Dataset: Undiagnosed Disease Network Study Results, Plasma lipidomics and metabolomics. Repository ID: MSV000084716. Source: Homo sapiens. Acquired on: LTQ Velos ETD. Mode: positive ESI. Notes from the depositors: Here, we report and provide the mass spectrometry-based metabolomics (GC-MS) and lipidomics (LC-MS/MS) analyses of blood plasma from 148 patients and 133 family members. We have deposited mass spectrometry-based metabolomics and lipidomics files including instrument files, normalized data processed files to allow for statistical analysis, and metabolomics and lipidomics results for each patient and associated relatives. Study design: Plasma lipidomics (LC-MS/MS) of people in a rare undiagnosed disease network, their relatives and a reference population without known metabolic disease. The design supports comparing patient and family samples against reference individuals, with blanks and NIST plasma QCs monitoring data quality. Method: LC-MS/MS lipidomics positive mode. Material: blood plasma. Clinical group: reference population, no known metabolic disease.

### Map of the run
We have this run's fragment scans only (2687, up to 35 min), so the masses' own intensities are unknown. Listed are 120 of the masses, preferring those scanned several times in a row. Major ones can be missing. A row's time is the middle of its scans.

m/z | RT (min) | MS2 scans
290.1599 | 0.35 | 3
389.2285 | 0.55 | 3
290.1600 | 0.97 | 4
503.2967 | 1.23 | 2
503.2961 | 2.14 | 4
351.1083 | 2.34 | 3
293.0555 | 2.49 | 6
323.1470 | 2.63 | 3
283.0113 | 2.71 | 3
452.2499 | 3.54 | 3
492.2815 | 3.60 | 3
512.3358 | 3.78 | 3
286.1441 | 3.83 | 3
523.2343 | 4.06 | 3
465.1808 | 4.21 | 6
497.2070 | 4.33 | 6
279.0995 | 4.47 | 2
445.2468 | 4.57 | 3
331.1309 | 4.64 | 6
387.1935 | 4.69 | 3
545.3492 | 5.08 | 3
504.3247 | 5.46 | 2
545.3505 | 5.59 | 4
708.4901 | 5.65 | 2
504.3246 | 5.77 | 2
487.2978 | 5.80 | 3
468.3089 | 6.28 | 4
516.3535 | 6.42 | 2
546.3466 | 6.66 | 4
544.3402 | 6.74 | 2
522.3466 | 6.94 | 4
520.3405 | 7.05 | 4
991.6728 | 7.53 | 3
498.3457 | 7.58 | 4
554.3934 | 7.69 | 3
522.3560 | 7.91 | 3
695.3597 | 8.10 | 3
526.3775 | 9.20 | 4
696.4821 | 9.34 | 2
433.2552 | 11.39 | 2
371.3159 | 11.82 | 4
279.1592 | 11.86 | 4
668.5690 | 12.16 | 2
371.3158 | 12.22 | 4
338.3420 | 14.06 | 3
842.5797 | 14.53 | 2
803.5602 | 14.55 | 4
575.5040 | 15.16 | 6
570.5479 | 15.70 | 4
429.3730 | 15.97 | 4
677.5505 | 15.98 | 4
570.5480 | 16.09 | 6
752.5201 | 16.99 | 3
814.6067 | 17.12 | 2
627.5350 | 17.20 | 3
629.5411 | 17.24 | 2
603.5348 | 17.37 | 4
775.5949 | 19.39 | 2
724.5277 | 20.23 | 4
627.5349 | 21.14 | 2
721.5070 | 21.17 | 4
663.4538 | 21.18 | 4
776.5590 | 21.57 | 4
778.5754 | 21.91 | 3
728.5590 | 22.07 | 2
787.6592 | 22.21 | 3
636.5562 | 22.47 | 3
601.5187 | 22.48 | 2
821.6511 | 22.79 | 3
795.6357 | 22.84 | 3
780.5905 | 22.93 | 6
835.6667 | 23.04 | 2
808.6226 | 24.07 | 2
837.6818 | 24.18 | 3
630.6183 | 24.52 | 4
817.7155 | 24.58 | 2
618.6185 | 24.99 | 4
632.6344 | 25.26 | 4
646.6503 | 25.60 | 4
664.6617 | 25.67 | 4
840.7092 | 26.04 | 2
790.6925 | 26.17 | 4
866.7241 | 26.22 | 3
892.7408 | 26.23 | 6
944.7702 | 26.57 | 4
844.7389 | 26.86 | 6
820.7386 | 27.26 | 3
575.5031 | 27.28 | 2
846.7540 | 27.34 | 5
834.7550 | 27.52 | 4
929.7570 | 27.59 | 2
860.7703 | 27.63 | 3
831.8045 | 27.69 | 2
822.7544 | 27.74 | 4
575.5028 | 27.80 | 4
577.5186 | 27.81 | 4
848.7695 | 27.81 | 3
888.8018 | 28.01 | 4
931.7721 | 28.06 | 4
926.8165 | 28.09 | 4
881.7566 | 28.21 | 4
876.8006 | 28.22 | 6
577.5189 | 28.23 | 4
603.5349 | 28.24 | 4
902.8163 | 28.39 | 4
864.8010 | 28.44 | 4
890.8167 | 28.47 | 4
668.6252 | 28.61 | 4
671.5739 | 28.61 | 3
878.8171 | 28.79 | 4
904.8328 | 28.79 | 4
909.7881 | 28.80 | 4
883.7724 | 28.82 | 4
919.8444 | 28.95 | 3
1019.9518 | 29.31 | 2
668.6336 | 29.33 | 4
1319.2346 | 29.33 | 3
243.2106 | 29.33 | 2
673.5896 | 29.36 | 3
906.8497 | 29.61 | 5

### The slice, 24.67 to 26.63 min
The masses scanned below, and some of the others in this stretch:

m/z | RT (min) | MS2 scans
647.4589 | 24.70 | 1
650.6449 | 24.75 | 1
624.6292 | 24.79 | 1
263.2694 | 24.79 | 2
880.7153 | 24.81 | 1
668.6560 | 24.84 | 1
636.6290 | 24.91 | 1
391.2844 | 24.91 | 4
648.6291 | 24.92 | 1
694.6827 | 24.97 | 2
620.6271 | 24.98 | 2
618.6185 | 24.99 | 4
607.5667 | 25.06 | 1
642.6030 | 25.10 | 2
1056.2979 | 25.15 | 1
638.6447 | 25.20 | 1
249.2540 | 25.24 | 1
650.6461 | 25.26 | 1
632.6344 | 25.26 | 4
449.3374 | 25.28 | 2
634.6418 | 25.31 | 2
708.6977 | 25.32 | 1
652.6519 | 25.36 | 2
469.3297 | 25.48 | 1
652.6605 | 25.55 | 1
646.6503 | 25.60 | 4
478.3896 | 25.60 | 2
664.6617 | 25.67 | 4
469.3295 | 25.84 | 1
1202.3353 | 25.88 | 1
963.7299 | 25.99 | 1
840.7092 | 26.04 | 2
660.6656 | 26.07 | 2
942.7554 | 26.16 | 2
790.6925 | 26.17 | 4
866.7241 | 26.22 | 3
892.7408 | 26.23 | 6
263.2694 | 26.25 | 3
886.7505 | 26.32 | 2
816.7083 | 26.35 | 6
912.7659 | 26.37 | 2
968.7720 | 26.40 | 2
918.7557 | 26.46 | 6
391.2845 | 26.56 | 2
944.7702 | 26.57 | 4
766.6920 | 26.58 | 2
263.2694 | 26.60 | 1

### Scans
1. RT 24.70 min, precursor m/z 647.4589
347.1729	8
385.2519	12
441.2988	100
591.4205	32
The ion is C42H64O3P+. This scan alone may not settle the call.

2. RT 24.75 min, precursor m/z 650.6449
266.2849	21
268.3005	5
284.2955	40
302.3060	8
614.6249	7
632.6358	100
A weak lead: Cer 42:1;O2, C42H83NO3, [M+H]+.
Peaks: m/z 632.6358 C42H82NO2+ (loss of H2O); m/z 614.6249 C42H80NO+ (loss of 2 H2O); m/z 302.3060 C18H40NO2+; m/z 284.2955 C18H38NO+; m/z 268.3005 C18H38N+; m/z 266.2849 C18H36N+

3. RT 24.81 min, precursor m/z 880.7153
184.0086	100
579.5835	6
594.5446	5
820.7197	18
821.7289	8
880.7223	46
The ion is C52H99NO7P+. This scan alone may not settle the call.

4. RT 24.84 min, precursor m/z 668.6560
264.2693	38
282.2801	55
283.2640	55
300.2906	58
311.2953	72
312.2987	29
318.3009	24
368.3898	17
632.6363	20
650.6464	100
Likely the lipid Cer 42:0;O3 (C42H85NO4, [M+H]+).
Peaks: m/z 650.6464 C42H84NO3+ (loss of H2O); m/z 632.6363 C42H82NO2+ (loss of 2 H2O); m/z 368.3898 C24H50NO+; m/z 318.3009 C18H40NO3+; m/z 311.2953 C20H39O2+; m/z 300.2906 C18H38NO2+; m/z 283.2640 C18H35O2+; m/z 282.2801 C18H36NO+; m/z 264.2693 C18H34N+

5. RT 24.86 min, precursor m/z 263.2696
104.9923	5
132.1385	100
Tentative composition C14H35N2O2+.
Peaks: m/z 132.1385 C7H18NO+

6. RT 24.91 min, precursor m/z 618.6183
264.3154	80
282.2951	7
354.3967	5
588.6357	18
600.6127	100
Tentative composition C41H80NO2+. This scan alone may not settle the call.

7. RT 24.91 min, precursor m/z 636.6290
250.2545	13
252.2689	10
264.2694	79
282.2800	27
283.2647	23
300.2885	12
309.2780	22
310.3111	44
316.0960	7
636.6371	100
The fragments point to ceramide: Cer 18:1;O2/23:0, C41H81NO3, [M+H]+. Double-bond positions are not determined.
Peaks: m/z 636.6371 precursor; m/z 310.3111 C20H40NO+; m/z 309.2780 C20H37O2+; m/z 283.2647 C18H35O2+; m/z 282.2800 C18H36NO+; m/z 264.2694 C18H34N+; m/z 252.2689 C17H34N+; m/z 250.2545 C17H32N+

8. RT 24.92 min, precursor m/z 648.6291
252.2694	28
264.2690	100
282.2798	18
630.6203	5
Fragments are those of a ceramide. Mass fits Cer 18:1;O2/24:1, C42H81NO3, as [M+H]+.
Peaks: m/z 630.6203 C42H80NO2+ (loss of H2O); m/z 282.2798 C18H36NO+; m/z 264.2690 C18H34N+; m/z 252.2694 C17H34N+

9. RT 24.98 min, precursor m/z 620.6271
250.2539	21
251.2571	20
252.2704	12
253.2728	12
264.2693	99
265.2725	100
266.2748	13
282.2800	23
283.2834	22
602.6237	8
Tentative composition C41H80NO2+. What was isolated is the M+2 isotope of that ion.

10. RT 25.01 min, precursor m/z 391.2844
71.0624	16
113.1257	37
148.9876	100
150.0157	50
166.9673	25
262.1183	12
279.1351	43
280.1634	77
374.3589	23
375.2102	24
Tentative composition C24H39O4+. This scan alone may not settle the call. Some main peaks are unassigned, so the spectrum may be mixed.

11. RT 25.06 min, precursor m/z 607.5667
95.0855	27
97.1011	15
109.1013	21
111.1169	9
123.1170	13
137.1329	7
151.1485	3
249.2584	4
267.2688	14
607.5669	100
The ion is C39H75O4+.
Peaks: m/z 607.5669 precursor; m/z 267.2688 C18H35O+; m/z 249.2584 C18H33+; m/z 151.1485 C11H19+; m/z 137.1329 C10H17+; m/z 123.1170 C9H15+; m/z 111.1169 C8H15+; m/z 109.1013 C8H13+; m/z 97.1011 C7H13+; m/z 95.0855 C7H11+

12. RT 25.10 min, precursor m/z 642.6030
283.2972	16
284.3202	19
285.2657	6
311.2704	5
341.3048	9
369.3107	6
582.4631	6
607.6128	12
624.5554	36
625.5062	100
Tentative composition C39H80NO5+.

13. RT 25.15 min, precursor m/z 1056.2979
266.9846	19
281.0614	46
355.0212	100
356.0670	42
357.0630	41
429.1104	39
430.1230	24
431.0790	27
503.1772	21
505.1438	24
Reads as siloxane background ion. This scan alone may not settle the call.

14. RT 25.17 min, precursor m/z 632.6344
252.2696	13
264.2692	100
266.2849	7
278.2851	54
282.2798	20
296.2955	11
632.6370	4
ceramide; Cer 42:1;O2; C42H83NO3; [M+H-H2O]+. Sum composition; the individual chains are not resolved.
Peaks: m/z 632.6370 precursor; m/z 296.2955 C19H38NO+; m/z 282.2798 C18H36NO+; m/z 278.2851 C19H36N+; m/z 266.2849 C18H36N+; m/z 264.2692 C18H34N+; m/z 252.2696 C17H34N+

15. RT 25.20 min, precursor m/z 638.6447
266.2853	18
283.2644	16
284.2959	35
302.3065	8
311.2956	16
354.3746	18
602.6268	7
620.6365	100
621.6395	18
Likely the lipid Cer 41:0;O2 (C41H83NO3, [M+H]+).
Peaks: m/z 620.6365 C41H82NO2+ (loss of H2O); m/z 602.6268 C41H80NO+ (loss of 2 H2O); m/z 354.3746 C23H48NO+; m/z 311.2956 C20H39O2+; m/z 302.3065 C18H40NO2+; m/z 284.2959 C18H38NO+; m/z 283.2644 C18H35O2+; m/z 266.2853 C18H36N+

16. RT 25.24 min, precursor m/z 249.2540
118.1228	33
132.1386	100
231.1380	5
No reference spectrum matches. No confident formula. Fragments with one fitting formula: 132.1386 C7H18NO+, 118.1228 C6H16NO+.

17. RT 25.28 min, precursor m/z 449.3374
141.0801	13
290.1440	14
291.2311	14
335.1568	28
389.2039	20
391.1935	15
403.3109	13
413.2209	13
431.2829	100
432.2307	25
Tentative composition C26H45N2O4+. This scan alone may not settle the call. Some main peaks are unassigned, so the spectrum may be mixed.

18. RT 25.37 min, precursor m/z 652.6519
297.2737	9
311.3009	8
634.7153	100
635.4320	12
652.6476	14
Tentative composition C42H84NO3+. What was isolated is the M+2 isotope of that ion.

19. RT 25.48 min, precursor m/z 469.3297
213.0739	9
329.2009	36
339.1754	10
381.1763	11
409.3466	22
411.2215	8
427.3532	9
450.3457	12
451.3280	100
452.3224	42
Tentative composition C28H46NaO4+. This ion alone may not settle the call.

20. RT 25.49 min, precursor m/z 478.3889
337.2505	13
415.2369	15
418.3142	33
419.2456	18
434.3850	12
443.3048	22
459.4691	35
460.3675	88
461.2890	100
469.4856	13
Tentative composition C29H52NO4+. This scan alone may not settle the call. Some main peaks are unassigned, so the spectrum may be mixed.

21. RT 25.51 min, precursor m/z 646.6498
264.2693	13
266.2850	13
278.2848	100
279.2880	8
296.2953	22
The ion is C43H84NO2+. Likely class: Sphingolipids.
Peaks: m/z 296.2953 C19H38NO+; m/z 278.2848 C19H36N+; m/z 266.2850 C18H36N+; m/z 264.2693 C18H34N+

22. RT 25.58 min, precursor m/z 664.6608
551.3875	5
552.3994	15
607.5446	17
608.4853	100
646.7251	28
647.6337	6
Tentative composition C43H86NO3+. This scan alone may not settle the call. Some main peaks are unassigned, so the spectrum may be mixed.

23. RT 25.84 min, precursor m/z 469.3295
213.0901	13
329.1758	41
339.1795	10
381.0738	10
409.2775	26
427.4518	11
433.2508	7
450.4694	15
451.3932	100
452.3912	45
Tentative composition C28H46NaO4+. This ion alone may not settle the call.

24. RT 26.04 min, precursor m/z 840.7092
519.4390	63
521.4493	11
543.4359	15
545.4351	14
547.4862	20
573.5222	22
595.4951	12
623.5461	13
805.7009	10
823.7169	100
Tentative composition C53H94NO6+.

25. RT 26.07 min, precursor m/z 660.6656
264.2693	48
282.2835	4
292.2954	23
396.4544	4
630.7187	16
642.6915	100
Cer 18:1;O2/26:0, C44H87NO3, [M+H-H2O]+; ceramide by its class-specific fragments.
Peaks: m/z 264.2693 C18H34N+

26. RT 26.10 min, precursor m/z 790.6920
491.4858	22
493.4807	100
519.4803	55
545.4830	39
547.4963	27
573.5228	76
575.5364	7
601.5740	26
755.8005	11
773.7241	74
Tentative composition C49H92NO6+. This scan alone may not settle the call.

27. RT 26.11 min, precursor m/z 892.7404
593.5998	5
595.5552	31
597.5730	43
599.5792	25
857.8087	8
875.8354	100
Tentative composition C57H98NO6+.

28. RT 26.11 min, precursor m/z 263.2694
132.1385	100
Tentative composition C14H35N2O2+.
Peaks: m/z 132.1385 C7H18NO+

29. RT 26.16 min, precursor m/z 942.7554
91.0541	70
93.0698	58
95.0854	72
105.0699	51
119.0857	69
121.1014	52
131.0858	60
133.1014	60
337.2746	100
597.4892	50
[M+NH4]+ of TG 58:11, C61H96O6 (rule-based lipid annotation).
Peaks: m/z 597.4892 C39H65O4+; m/z 337.2746 C21H37O3+; m/z 133.1014 C10H13+; m/z 131.0858 C10H11+; m/z 121.1014 C9H13+; m/z 119.0857 C9H11+; m/z 105.0699 C8H9+; m/z 95.0854 C7H11+; m/z 93.0698 C7H9+; m/z 91.0541 C7H7+

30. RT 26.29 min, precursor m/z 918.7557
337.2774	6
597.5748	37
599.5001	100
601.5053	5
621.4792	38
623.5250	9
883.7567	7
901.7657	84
Tentative composition C59H100NO6+.

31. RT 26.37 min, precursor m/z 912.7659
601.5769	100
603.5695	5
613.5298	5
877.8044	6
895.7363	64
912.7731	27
Tentative composition C57H102NO7+.
Peaks: m/z 912.7731 precursor; m/z 895.7363 C57H99O7+ (loss of NH3); m/z 603.5695 C40H75O3+; m/z 601.5769 C37H77O5+

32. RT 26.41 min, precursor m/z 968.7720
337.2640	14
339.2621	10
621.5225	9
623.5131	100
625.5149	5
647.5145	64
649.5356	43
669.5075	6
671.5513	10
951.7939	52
Tentative composition C63H102NO6+. This scan alone may not settle the call.
Peaks: m/z 669.5075 C42H69O6+; m/z 649.5356 C47H69O+; m/z 647.5145 C39H69NO6+•; m/z 623.5131 C37H69NO6+•; m/z 621.5225 C42H69O3+

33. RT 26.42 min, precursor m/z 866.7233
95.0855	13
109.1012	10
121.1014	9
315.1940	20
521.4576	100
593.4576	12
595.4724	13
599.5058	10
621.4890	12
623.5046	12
Level 3: TG 52:7 | C55H92O6 | [M+NH4]+. Sum composition; the individual chains are not resolved.
Peaks: m/z 623.5046 C41H67O4+; m/z 621.4890 C41H65O4+; m/z 599.5058 C39H67O4+; m/z 595.4724 C39H63O4+; m/z 593.4576 C39H61O4+; m/z 521.4576 C33H61O4+; m/z 121.1014 C9H13+; m/z 109.1012 C8H13+; m/z 95.0855 C7H11+

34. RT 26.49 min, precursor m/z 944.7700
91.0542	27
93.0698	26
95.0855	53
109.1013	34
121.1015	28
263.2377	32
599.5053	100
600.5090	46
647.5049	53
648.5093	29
Level 3: TG 58:10 | C61H98O6 | [M+NH4]+. Only the total of carbons and double bonds is known.
Peaks: m/z 648.5093 C43H68O4+•; m/z 647.5049 C43H67O4+; m/z 599.5053 C39H67O4+; m/z 263.2377 C18H31O+; m/z 121.1015 C9H13+; m/z 109.1013 C8H13+; m/z 95.0855 C7H11+; m/z 93.0698 C7H9+; m/z 91.0542 C7H7+

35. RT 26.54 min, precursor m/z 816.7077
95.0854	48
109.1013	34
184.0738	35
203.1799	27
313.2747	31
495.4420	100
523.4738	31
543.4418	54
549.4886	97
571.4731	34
Lipid: TG 48:4 (C51H90O6, [M+NH4]+).
Peaks: m/z 571.4731 C37H63O4+; m/z 549.4886 C35H65O4+; m/z 543.4418 C35H59O4+; m/z 523.4738 C33H63O4+; m/z 495.4420 C31H59O4+; m/z 313.2747 C19H37O3+; m/z 203.1799 C15H23+; m/z 109.1013 C8H13+; m/z 95.0854 C7H11+

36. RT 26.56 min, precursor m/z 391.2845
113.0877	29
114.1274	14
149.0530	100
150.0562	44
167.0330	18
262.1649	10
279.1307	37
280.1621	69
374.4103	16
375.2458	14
Tentative composition C24H39O4+. Some main peaks are unassigned, so the spectrum may be mixed.

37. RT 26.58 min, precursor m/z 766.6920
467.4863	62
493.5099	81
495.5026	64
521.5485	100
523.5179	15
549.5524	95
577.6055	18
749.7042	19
Tentative composition C47H92NO6+.

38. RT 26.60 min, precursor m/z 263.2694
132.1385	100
Tentative composition C14H35N2O2+.
Peaks: m/z 132.1385 C7H18NO+

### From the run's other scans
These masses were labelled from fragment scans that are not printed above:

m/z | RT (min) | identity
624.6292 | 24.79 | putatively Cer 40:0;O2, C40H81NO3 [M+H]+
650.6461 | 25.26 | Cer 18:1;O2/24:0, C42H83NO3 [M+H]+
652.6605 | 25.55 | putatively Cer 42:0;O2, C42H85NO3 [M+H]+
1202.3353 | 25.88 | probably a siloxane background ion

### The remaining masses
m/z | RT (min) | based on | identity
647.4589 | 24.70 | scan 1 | probably C42H64O3P+
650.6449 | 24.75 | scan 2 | tentatively Cer 42:1;O2, C42H83NO3 [M+H]+
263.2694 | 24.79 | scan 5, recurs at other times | tentatively C14H35N2O2+ (perhaps background, or a peak's tail)
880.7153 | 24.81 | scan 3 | probably C52H99NO7P+
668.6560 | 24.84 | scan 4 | likely Cer 42:0;O3, C42H85NO4 [M+H]+
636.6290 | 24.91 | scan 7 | Cer 18:1;O2/23:0, C41H81NO3 [M+H]+
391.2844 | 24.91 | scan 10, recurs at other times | tentatively C24H39O4+ (the spectrum may be mixed) (perhaps background, or a peak's tail)
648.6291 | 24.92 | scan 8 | Cer 18:1;O2/24:1, C42H81NO3 [M+H]+
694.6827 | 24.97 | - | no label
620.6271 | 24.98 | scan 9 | perhaps an isotope peak of C41H80NO2+
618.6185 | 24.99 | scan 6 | tentatively C41H80NO2+
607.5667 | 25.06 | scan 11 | C39H75O4+
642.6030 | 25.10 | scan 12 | tentatively C39H80NO5+
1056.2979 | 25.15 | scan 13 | probably a siloxane background ion
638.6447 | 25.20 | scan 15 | likely Cer 41:0;O2, C41H83NO3 [M+H]+
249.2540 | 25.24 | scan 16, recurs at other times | no label (perhaps background, or a peak's tail)
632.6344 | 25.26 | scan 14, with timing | probably [M+H-H2O]+ of the molecule that gives 650.6461 (Cer 18:1;O2/24:0)
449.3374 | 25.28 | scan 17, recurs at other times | tentatively C26H45N2O4+ (the spectrum may be mixed) (perhaps background, or a peak's tail)
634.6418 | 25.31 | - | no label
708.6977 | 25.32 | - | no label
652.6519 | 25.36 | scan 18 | perhaps an isotope peak of C42H84NO3+
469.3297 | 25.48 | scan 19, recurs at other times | tentatively C28H46NaO4+ (perhaps background, or a peak's tail)
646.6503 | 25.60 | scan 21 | C43H84NO2+
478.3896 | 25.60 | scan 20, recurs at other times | tentatively C29H52NO4+ (the spectrum may be mixed) (perhaps background, or a peak's tail)
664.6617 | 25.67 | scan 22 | tentatively C43H86NO3+ (the spectrum may be mixed)
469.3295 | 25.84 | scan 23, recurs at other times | tentatively C28H46NaO4+ (perhaps background, or a peak's tail)
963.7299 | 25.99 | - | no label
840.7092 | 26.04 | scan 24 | tentatively C53H94NO6+
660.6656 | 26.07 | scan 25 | Cer 18:1;O2/26:0, C44H87NO3 [M+H-H2O]+
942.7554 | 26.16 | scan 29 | TG 58:11, C61H96O6 [M+NH4]+
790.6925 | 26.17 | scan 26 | tentatively C49H92NO6+
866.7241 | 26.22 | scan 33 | TG 52:7, C55H92O6 [M+NH4]+
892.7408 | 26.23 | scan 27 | tentatively C57H98NO6+
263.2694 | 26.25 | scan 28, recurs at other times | tentatively C14H35N2O2+ (perhaps background, or a peak's tail)
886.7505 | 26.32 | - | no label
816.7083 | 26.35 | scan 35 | TG 48:4, C51H90O6 [M+NH4]+
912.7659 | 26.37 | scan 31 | tentatively C57H102NO7+
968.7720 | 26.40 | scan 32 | tentatively C63H102NO6+
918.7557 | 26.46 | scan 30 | tentatively C59H100NO6+
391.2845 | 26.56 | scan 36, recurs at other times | tentatively C24H39O4+ (the spectrum may be mixed) (perhaps background, or a peak's tail)
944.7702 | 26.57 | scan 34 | TG 58:10, C61H98O6 [M+NH4]+
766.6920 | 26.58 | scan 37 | tentatively C47H92NO6+
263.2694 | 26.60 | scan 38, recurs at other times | tentatively C14H35N2O2+ (perhaps background, or a peak's tail)

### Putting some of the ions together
- At 25.26 min, 2 masses probably come from one molecule, Cer 18:1;O2/24:0 (C42H83NO3): 650.6461 [M+H]+ and 632.6344 [M+H-H2O]+.